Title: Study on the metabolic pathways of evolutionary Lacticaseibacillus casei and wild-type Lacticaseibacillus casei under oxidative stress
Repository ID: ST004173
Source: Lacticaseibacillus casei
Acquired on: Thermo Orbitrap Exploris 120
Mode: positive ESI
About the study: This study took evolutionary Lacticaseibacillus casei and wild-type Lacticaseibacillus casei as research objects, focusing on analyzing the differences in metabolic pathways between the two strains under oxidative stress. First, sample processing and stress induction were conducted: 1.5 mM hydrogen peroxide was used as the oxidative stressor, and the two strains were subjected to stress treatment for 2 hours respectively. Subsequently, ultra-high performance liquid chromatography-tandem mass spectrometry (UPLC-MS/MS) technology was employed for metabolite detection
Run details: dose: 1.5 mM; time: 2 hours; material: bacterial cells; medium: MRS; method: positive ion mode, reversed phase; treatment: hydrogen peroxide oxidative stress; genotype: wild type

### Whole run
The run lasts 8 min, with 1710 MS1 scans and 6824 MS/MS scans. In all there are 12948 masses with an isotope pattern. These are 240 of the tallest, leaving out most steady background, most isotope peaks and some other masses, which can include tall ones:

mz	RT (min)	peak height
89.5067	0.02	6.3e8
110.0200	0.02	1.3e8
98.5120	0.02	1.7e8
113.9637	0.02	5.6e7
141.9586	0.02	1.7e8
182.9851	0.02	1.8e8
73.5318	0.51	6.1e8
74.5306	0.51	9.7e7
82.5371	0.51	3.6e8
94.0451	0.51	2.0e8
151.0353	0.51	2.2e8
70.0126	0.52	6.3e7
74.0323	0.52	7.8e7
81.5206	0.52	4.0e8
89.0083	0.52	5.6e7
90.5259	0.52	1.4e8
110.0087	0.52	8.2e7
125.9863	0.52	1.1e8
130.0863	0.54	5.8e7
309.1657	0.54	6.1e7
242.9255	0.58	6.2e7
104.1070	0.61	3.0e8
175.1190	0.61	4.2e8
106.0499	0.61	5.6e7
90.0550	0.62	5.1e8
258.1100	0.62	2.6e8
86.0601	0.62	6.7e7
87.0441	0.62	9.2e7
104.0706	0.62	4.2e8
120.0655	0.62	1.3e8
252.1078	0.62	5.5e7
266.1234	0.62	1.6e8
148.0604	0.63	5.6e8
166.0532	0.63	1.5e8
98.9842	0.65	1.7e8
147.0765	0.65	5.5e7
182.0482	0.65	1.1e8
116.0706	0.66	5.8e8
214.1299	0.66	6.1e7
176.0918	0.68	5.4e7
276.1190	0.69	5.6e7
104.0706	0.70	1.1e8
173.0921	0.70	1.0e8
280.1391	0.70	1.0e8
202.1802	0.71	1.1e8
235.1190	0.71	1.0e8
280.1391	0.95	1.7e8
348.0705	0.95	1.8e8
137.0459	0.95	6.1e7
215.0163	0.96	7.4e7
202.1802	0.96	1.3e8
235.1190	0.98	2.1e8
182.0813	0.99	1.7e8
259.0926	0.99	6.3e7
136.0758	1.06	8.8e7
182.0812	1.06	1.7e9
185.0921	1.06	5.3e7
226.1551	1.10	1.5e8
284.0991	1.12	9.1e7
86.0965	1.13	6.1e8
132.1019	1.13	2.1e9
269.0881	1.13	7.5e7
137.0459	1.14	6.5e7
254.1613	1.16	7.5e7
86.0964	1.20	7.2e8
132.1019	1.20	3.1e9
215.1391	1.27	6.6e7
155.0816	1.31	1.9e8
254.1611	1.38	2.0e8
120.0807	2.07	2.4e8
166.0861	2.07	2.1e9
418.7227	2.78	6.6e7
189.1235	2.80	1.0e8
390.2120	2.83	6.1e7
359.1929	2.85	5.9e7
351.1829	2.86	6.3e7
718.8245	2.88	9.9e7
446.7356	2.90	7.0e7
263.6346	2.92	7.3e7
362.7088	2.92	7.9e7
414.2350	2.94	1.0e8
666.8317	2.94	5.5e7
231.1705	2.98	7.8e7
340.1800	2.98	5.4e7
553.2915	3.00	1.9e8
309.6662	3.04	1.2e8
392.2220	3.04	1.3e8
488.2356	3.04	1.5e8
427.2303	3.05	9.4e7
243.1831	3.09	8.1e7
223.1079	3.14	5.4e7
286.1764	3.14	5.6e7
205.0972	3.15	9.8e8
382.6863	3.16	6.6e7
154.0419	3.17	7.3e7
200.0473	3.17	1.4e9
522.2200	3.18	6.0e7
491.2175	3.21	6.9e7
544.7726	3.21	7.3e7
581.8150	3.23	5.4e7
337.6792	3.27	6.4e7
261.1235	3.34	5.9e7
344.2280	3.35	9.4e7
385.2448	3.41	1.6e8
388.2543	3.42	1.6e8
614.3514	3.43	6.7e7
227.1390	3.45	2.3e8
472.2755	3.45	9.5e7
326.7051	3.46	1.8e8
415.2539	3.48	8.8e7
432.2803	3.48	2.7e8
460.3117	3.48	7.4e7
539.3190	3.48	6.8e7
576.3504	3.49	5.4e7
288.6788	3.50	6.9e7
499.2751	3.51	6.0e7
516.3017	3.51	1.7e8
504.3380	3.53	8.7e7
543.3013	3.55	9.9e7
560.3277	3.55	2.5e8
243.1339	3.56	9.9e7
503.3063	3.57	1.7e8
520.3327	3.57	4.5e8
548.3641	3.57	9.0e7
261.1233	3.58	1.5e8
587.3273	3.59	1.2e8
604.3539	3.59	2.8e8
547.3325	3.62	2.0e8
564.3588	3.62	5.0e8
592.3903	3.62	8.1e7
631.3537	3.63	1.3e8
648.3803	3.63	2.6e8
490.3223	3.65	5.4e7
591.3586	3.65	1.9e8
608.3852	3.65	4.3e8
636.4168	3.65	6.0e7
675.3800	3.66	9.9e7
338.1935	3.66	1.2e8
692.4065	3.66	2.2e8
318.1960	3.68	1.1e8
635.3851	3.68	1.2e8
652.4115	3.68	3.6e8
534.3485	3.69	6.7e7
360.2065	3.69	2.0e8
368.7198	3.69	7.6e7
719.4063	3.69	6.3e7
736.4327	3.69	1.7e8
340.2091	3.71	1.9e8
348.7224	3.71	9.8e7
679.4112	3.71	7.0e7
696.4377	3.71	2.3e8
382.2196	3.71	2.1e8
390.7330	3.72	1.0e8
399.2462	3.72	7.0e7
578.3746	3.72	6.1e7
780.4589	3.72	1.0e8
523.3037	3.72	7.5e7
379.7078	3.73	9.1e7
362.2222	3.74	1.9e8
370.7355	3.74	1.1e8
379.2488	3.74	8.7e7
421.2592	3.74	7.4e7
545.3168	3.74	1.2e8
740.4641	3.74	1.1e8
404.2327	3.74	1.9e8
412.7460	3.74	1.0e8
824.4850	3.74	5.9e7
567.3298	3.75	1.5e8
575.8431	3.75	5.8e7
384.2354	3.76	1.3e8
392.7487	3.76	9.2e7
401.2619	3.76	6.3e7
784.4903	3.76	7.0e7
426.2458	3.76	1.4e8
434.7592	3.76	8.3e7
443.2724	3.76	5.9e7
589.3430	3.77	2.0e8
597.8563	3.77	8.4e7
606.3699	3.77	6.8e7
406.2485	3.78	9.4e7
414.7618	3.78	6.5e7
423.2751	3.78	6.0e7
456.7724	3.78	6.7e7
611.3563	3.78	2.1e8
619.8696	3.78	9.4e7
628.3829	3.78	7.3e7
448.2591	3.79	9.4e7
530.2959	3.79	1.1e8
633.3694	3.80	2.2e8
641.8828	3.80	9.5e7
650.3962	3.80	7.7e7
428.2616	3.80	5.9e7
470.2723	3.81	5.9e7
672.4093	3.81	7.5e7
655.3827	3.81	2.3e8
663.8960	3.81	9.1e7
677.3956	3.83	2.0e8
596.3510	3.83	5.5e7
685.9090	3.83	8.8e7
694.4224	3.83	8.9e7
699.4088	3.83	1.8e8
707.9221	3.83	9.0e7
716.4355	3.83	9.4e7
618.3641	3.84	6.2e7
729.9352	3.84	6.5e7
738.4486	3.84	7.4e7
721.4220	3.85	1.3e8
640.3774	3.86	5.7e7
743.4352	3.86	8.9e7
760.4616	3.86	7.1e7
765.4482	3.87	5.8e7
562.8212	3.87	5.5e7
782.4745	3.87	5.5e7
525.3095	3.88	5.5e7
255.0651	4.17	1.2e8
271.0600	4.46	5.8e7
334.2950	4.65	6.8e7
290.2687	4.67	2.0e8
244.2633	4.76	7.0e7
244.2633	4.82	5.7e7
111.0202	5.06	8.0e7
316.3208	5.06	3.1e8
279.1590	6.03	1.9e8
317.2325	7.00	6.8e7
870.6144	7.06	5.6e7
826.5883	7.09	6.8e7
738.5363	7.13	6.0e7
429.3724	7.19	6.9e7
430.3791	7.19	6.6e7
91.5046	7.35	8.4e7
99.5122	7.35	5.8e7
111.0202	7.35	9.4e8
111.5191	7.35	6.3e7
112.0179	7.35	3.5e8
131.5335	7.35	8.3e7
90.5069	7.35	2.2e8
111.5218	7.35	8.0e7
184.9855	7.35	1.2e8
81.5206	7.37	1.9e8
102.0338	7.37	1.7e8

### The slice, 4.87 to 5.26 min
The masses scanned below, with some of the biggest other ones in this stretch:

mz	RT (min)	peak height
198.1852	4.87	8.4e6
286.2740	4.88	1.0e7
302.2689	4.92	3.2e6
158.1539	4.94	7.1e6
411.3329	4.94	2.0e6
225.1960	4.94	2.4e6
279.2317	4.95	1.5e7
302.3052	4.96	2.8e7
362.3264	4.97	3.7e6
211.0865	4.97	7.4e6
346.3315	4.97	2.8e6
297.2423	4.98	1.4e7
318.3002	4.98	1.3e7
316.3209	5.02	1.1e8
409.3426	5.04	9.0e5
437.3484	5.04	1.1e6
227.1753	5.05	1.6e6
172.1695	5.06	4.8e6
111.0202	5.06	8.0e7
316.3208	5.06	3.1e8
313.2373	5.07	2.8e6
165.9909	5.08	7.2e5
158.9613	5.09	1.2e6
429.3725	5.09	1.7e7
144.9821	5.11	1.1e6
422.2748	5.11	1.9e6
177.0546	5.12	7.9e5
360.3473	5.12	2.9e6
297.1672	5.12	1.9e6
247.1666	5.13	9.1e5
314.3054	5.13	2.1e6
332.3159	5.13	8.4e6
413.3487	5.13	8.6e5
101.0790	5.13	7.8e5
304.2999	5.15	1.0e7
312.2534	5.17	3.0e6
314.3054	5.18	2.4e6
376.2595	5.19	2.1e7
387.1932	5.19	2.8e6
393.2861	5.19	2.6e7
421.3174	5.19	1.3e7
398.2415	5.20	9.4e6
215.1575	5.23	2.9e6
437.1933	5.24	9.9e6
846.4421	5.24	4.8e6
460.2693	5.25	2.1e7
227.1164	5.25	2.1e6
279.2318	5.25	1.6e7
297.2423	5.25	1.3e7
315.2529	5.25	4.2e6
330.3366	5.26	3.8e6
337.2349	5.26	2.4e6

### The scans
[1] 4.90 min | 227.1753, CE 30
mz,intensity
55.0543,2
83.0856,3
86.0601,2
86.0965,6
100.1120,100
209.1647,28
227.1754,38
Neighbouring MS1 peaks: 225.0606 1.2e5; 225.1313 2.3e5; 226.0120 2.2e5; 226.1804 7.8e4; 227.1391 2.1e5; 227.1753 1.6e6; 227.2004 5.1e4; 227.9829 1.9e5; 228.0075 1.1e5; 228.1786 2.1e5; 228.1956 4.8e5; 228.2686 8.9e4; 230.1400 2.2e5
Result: Ion formula C12H23N2O2+; adduct and structure open. Confidence 1.00.
Peak assignments: 86.0965 = C5H12N+ | 100.1120 = C6H14N+ | 209.1647 = C12H21N2O+ | 227.1754 = C12H23N2O2+ precursor

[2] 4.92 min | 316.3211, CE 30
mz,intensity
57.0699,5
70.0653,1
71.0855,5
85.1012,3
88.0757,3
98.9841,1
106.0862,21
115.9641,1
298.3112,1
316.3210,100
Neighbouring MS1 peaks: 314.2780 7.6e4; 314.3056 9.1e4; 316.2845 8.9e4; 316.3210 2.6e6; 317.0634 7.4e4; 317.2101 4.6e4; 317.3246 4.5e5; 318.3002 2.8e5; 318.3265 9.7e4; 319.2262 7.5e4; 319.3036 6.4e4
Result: Ion formula C19H42NO2+; adduct and structure open. Confidence 1.00.
Peak assignments: 57.0699 = C4H9+ | 71.0855 = C5H11+ | 85.1012 = C6H13+ | 298.3112 = C19H40NO+ | 316.3210 = C19H42NO2+ precursor

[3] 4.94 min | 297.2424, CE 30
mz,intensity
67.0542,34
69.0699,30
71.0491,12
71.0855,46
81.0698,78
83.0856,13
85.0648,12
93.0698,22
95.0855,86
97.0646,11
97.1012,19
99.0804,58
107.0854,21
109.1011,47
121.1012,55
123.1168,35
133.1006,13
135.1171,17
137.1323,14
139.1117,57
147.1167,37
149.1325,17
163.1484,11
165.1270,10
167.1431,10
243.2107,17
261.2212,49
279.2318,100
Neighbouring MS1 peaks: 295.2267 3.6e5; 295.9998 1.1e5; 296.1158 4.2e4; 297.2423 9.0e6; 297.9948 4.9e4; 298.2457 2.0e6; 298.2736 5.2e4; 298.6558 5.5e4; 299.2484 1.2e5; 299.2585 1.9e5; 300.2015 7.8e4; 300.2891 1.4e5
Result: Ion formula C18H33O3+; adduct and structure open. Confidence 1.00.
Peak assignments: 67.0542 = C5H7+ | 69.0699 = C5H9+ | 71.0491 = C4H7O+ | 71.0855 = C5H11+ | 81.0698 = C6H9+ | 83.0856 = C6H11+ | 85.0648 = C5H9O+ | 93.0698 = C7H9+ | 95.0855 = C7H11+ | 97.0646 = C6H9O+ | 97.1012 = C7H13+ | 99.0804 = C6H11O+ | 107.0854 = C8H11+ | 109.1011 = C8H13+ | 121.1012 = C9H13+ | 123.1168 = C9H15+ | 133.1006 = C10H13+ | 135.1171 = C10H15+ | 137.1323 = C10H17+ | 139.1117 = C9H15O+ | 147.1167 = C11H15+ | 149.1325 = C11H17+ | 163.1484 = C12H19+ | 165.1270 = C11H17O+ | 167.1431 = C11H19O+ | 243.2107 = C18H27+ | 261.2212 = C18H29O+ | 279.2318 = C18H31O2+

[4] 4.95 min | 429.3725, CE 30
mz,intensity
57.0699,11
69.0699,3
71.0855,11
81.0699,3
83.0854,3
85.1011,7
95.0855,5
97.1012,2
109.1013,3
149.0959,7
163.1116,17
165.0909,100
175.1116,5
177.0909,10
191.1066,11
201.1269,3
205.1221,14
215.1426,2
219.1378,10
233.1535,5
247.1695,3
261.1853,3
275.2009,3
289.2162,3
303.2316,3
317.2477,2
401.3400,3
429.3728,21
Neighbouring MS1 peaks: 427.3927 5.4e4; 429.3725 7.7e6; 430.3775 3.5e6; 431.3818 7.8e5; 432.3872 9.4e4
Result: Ion formula C29H49O2+; adduct and structure open. Confidence 0.99. Class: Prenol lipids.
Peak assignments: 57.0699 = C4H9+ | 71.0855 = C5H11+ | 85.1011 = C6H13+ | 95.0855 = C7H11+ | 149.0959 = C10H13O+ | 163.1116 = C11H15O+ | 165.0909 = C10H13O2+ | 175.1116 = C12H15O+ | 177.0909 = C11H13O2+ | 191.1066 = C12H15O2+ | 205.1221 = C13H17O2+ | 219.1378 = C14H19O2+ | 233.1535 = C15H21O2+ | 429.3728 = C29H49O2+ precursor

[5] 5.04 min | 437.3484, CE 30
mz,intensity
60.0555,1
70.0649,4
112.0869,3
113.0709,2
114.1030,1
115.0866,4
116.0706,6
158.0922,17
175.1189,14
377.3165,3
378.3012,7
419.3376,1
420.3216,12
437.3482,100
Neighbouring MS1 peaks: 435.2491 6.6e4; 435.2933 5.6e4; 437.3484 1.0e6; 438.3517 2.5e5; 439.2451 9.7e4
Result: Ion C24H45N4O3+, likely [M+H]+ of C24H44N4O3; structure open. Confidence 0.97. Class: Carboxylic acids and derivatives.
Peak assignments: 70.0649 = C4H8N+ | 112.0869 = C5H10N3+ | 113.0709 = C5H9N2O+ | 114.1030 = C5H12N3+ | 115.0866 = C5H11N2O+ | 116.0706 = C5H10NO2+ | 158.0922 = C6H12N3O2+ | 175.1189 = C6H15N4O2+ | 377.3165 = C23H41N2O2+ | 378.3012 = C23H40NO3+ | 419.3376 = C24H43N4O2+ | 420.3216 = C24H42N3O3+ | 437.3482 = C24H45N4O3+ precursor

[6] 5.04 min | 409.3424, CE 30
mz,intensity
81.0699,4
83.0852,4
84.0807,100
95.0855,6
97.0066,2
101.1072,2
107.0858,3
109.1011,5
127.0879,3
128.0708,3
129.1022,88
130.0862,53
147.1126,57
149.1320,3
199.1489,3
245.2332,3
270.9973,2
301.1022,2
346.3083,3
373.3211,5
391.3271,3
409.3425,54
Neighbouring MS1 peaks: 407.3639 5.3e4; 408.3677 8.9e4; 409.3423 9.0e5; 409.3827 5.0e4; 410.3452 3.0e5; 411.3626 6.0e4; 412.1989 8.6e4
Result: Ion C24H45N2O3+, likely [M+H]+ of C24H44N2O3; structure open. Confidence 0.98.
Peak assignments: 83.0852 = C6H11+ | 84.0807 = C5H10N+ | 95.0855 = C7H11+ | 109.1011 = C8H13+ | 129.1022 = C6H13N2O+ | 130.0862 = C6H12NO2+ | 147.1126 = C6H15N2O2+ | 373.3211 = C24H41N2O+ | 409.3425 = C24H45N2O3+ precursor

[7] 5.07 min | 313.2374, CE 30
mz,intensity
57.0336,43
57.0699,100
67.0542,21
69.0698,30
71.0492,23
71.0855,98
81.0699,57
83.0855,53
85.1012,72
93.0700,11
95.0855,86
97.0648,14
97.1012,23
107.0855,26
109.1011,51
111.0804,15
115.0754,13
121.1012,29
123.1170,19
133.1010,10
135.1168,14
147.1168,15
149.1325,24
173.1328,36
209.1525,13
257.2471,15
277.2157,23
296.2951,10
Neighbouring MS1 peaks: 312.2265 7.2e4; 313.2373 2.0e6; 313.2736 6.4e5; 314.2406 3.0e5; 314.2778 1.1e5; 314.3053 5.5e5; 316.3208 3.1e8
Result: Ion formula C18H33O4+; adduct and structure open. Confidence 0.95.
Peak assignments: 57.0336 = C3H5O+ | 57.0699 = C4H9+ | 67.0542 = C5H7+ | 69.0698 = C5H9+ | 71.0492 = C4H7O+ | 71.0855 = C5H11+ | 81.0699 = C6H9+ | 83.0855 = C6H11+ | 85.1012 = C6H13+ | 93.0700 = C7H9+ | 95.0855 = C7H11+ | 97.0648 = C6H9O+ | 97.1012 = C7H13+ | 107.0855 = C8H11+ | 109.1011 = C8H13+ | 111.0804 = C7H11O+ | 115.0754 = C6H11O2+ | 121.1012 = C9H13+ | 123.1170 = C9H15+ | 133.1010 = C10H13+ | 135.1168 = C10H15+ | 147.1168 = C11H15+ | 149.1325 = C11H17+ | 257.2471 = C16H33O2+ | 277.2157 = C18H29O2+

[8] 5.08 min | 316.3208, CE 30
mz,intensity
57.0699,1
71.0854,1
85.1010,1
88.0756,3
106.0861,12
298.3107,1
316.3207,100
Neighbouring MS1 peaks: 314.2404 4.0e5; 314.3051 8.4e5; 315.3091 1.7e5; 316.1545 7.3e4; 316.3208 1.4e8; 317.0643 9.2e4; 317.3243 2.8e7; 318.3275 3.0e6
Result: Ion formula C19H42NO2+; adduct and structure open. Confidence 1.00.
Peak assignments: 57.0699 = C4H9+ | 71.0854 = C5H11+ | 85.1010 = C6H13+ | 298.3107 = C19H40NO+ | 316.3207 = C19H42NO2+ precursor

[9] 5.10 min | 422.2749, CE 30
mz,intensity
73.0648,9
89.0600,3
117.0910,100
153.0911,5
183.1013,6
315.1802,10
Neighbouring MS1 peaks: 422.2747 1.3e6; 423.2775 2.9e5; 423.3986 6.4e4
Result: Ion C20H40NO8+, likely [M+NH4]+ of C20H36O8; structure open. Confidence 0.74.
Peak assignments: 73.0648 = C4H9O+ | 117.0910 = C6H13O2+ | 153.0911 = C9H13O2+ | 183.1013 = C10H15O3+
Ranked candidates for C20H36O8 [M+NH4]+: 0.39 bis[2-(2-ethoxyethoxy)ethyl] cyclohexane-1,4-dicarboxylate, CCOCCOCCOC(=O)C1CCC(C(=O)OCCOCCOCC)CC1 | 0.05 bis[2-(2-ethoxyethoxy)ethyl] cyclohexane-1,2-dicarboxylate, CCOCCOCCOC(=O)C1CCCCC1C(=O)OCCOCCOCC | 0.56 something else

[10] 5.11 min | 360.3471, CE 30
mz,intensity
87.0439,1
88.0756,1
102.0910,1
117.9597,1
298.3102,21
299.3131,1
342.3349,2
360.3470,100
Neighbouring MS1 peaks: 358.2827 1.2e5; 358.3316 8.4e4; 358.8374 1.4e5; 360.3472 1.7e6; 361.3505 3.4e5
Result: Ion C21H46NO3+, likely [M+H]+ of C21H45NO3; structure open. Confidence 0.88.
Peak assignments: 88.0756 = C4H10NO+ | 298.3102 = C19H40NO+ | 360.3470 = C21H46NO3+ precursor
Ranked candidates for C21H45NO3 [M+H]+: 0.21 CCCCCCCCCCCCCCCN(CCO)CCOCCO (in silico) | 0.79 something else

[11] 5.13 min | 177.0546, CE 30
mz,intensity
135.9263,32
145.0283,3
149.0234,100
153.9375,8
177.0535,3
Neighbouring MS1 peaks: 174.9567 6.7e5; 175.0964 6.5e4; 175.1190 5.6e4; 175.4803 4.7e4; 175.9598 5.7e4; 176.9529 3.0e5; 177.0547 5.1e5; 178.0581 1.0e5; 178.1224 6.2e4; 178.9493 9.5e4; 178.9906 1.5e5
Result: Ion formula C10H9O3+; adduct and structure open. Confidence 0.99.
Peak assignments: 149.0234 = C8H5O3+ | 177.0535 = C10H9O3+ precursor
Ranked candidates for C10H10O4 [M+H-H2O]+: 0.26 Monoethyl phthalate, CCOC(=O)c1ccccc1C(=O)O | 0.74 something else

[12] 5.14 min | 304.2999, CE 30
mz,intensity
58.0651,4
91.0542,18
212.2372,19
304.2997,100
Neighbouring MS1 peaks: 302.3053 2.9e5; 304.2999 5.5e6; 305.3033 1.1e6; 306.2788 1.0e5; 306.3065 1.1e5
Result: [M]+ of C21H38N: Benzododecinium, CCCCCCCCCCCC[N+](C)(C)Cc1ccccc1, or an isomer much like it. Confidence 0.96.
Peak assignments: 58.0651 = C3H8N+ | 91.0542 = C7H7+ | 212.2372 = C14H30N+ | 304.2997 = C21H38N+ precursor

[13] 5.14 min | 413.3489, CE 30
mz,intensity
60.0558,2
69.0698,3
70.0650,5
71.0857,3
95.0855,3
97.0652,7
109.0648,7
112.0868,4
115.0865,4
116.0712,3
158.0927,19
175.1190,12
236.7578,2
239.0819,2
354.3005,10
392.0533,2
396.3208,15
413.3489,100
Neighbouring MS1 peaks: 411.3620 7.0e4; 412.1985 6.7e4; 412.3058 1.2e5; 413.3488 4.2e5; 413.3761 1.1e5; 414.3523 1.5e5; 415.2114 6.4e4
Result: C22H44N4O3, [M+H]+: C16:0 N-Acyl Arginine or an isomer (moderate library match). C(=O)(CCCCCCCCCCCCCCC)NC(CCCN=C(N)N)C(=O)O The spectrum does not place double bonds or branches.
Peak assignments: 69.0698 = C5H9+ | 70.0650 = C4H8N+ | 71.0857 = C5H11+ | 95.0855 = C7H11+ | 112.0868 = C5H10N3+ | 115.0865 = C5H11N2O+ | 116.0712 = C5H10NO2+ | 158.0927 = C6H12N3O2+ | 175.1190 = C6H15N4O2+ | 354.3005 = C21H40NO3+ | 413.3489 = C22H45N4O3+ precursor

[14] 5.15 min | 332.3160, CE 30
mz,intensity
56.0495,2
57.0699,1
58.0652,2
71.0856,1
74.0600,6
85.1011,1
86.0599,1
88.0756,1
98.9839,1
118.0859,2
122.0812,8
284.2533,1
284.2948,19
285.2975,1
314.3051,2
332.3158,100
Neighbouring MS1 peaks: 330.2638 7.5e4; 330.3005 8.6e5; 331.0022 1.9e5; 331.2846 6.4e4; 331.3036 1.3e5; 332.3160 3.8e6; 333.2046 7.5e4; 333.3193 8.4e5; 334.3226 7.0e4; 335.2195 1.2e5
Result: Ion formula C19H42NO3+; adduct and structure open. Confidence 0.97. Class: Organonitrogen compounds.
Peak assignments: 56.0495 = C3H6N+ | 57.0699 = C4H9+ | 58.0652 = C3H8N+ | 71.0856 = C5H11+ | 74.0600 = C3H8NO+ | 85.1011 = C6H13+ | 86.0599 = C4H8NO+ | 88.0756 = C4H10NO+ | 118.0859 = C5H12NO2+ | 122.0812 = C4H12NO3+ | 284.2948 = C18H38NO+ | 314.3051 = C19H40NO2+ | 332.3158 = C19H42NO3+ precursor
Ranked candidates for C19H42NO3 [M]+: 0.14 CCCCCCCCCCCCCCC[N+](O)(CCO)CCO (in silico) | 0.86 something else

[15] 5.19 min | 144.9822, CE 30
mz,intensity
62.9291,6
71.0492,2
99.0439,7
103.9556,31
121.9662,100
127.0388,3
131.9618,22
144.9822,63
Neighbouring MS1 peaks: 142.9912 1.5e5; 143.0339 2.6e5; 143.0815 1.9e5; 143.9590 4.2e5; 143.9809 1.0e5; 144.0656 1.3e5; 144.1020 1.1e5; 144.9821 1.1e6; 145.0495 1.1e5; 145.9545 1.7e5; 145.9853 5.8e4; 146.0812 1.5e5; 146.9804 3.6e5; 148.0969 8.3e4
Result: Reads as inorganic or metal-containing ion. Confidence 0.80.

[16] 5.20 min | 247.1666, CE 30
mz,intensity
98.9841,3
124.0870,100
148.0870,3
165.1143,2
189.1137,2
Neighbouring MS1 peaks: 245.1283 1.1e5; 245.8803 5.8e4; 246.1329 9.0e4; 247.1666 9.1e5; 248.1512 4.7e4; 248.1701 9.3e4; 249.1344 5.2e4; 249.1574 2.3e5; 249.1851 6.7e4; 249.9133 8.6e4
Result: Ion formula probably C12H19N6+. Confidence 0.74.
Peak assignments: 124.0870 = C6H10N3+

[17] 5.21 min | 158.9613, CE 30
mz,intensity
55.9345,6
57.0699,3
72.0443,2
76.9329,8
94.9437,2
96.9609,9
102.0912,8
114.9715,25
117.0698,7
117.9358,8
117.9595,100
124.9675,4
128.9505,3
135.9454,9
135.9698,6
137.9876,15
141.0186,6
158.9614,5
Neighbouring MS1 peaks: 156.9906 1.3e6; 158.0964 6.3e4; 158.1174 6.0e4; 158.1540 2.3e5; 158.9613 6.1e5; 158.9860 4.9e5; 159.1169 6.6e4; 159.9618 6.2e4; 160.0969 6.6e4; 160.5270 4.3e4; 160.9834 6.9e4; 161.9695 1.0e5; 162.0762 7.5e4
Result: Reads as salt cluster ion. Confidence 0.80.

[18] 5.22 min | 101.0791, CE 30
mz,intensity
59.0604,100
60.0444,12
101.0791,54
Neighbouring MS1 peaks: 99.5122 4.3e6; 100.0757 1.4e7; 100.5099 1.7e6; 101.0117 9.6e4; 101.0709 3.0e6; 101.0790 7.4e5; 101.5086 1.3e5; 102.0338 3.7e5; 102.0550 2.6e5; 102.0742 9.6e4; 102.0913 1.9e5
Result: No confident formula. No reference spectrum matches. The spectrum may be mixed.

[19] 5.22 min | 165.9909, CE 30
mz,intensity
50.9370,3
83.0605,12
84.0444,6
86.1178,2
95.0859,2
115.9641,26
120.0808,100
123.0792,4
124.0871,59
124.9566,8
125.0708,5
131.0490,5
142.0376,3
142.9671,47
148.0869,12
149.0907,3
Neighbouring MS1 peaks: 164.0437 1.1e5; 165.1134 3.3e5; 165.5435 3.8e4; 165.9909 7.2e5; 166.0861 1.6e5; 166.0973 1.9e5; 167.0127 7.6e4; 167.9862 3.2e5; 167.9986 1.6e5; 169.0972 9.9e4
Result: No confident formula. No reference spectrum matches.

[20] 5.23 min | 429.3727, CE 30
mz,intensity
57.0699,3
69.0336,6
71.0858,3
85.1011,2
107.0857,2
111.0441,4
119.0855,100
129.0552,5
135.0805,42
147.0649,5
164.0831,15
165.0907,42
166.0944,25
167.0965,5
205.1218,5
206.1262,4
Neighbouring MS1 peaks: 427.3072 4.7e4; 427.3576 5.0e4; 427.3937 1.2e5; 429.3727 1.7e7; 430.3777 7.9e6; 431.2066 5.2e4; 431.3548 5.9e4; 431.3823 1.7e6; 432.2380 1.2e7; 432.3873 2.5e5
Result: Ion formula probably C29H49O2+. Confidence 0.51.
Peak assignments: 69.0336 = C4H5O+ | 119.0855 = C9H11+ | 135.0805 = C9H11O+ | 164.0831 = C10H12O2+• | 165.0907 = C10H13O2+ | 205.1218 = C13H17O2+

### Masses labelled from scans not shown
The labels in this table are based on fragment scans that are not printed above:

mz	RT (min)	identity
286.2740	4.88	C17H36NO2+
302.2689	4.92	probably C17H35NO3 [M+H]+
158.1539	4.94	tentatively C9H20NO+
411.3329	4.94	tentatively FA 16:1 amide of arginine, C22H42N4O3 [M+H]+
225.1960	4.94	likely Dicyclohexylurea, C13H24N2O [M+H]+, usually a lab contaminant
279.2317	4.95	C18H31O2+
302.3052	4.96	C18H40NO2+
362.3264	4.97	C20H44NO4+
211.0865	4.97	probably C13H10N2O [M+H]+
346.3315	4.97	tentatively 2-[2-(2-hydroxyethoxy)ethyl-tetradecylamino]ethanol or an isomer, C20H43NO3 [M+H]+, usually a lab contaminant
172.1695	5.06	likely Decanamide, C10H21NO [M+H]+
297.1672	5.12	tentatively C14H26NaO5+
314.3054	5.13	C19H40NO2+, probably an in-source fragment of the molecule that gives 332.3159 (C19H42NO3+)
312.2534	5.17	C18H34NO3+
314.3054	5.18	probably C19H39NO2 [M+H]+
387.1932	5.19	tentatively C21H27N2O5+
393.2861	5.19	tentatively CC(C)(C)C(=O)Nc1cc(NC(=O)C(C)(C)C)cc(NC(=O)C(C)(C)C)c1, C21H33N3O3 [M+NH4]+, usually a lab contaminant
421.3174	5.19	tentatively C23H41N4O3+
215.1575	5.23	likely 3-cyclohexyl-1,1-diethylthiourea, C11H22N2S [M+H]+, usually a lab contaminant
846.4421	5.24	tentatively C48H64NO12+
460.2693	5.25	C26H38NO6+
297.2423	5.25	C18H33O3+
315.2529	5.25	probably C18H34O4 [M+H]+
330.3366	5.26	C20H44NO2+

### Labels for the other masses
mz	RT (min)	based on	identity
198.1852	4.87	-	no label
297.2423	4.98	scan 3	C18H33O3+
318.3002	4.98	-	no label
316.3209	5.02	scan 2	C19H42NO2+
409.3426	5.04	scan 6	probably C24H44N2O3 [M+H]+
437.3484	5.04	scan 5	probably C24H44N4O3 [M+H]+
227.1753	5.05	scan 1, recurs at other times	C12H23N2O2+ (perhaps background, or a peak's tail)
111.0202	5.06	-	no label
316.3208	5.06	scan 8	C19H42NO2+
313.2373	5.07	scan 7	C18H33O4+
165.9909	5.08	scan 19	no label
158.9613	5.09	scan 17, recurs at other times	probably a salt cluster ion (perhaps background, or a peak's tail)
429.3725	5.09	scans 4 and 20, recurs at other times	C29H49O2+ (perhaps background, or a peak's tail)
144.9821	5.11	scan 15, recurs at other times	probably an inorganic or metal-containing ion (perhaps background, or a peak's tail)
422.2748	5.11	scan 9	probably C20H36O8 [M+NH4]+
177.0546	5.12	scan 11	C10H9O3+
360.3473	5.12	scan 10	probably C21H45NO3 [M+H]+
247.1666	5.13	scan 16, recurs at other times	tentatively C12H19N6+ (perhaps background, or a peak's tail)
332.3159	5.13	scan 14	C19H42NO3+
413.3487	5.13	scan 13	tentatively C16:0 N-Acyl Arginine or an isomer, C22H44N4O3 [M+H]+
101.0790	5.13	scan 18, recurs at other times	no label (perhaps background, or a peak's tail)
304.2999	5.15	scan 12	Benzododecinium or an isomer, C21H38N [M]+, usually a lab contaminant
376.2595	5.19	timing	probably [M+H]+ of the molecule that gives 393.2861 (C21H33N3O3), usually a lab contaminant
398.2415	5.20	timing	probably [M+Na]+ of the molecule that gives 393.2861 (C21H33N3O3), usually a lab contaminant
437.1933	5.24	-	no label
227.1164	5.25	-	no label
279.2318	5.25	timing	probably [M+H-2H2O]+ of the molecule that gives 315.2529 (C18H34O4)
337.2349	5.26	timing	probably [M+Na]+ of the molecule that gives 315.2529 (C18H34O4)

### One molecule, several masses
- At 5.19 min, 3 masses probably come from one molecule, tentatively CC(C)(C)C(=O)Nc1cc(NC(=O)C(C)(C)C)cc(NC(=O)C(C)(C)C)c1 (C21H33N3O3), usually a lab contaminant: 393.2861 [M+NH4]+, 376.2595 [M+H]+ and 398.2415 [M+Na]+.
- At 5.25 min, 3 masses probably come from one molecule, C18H34O4: 315.2529 [M+H]+, 337.2349 [M+Na]+ and 279.2318 [M+H-2H2O]+.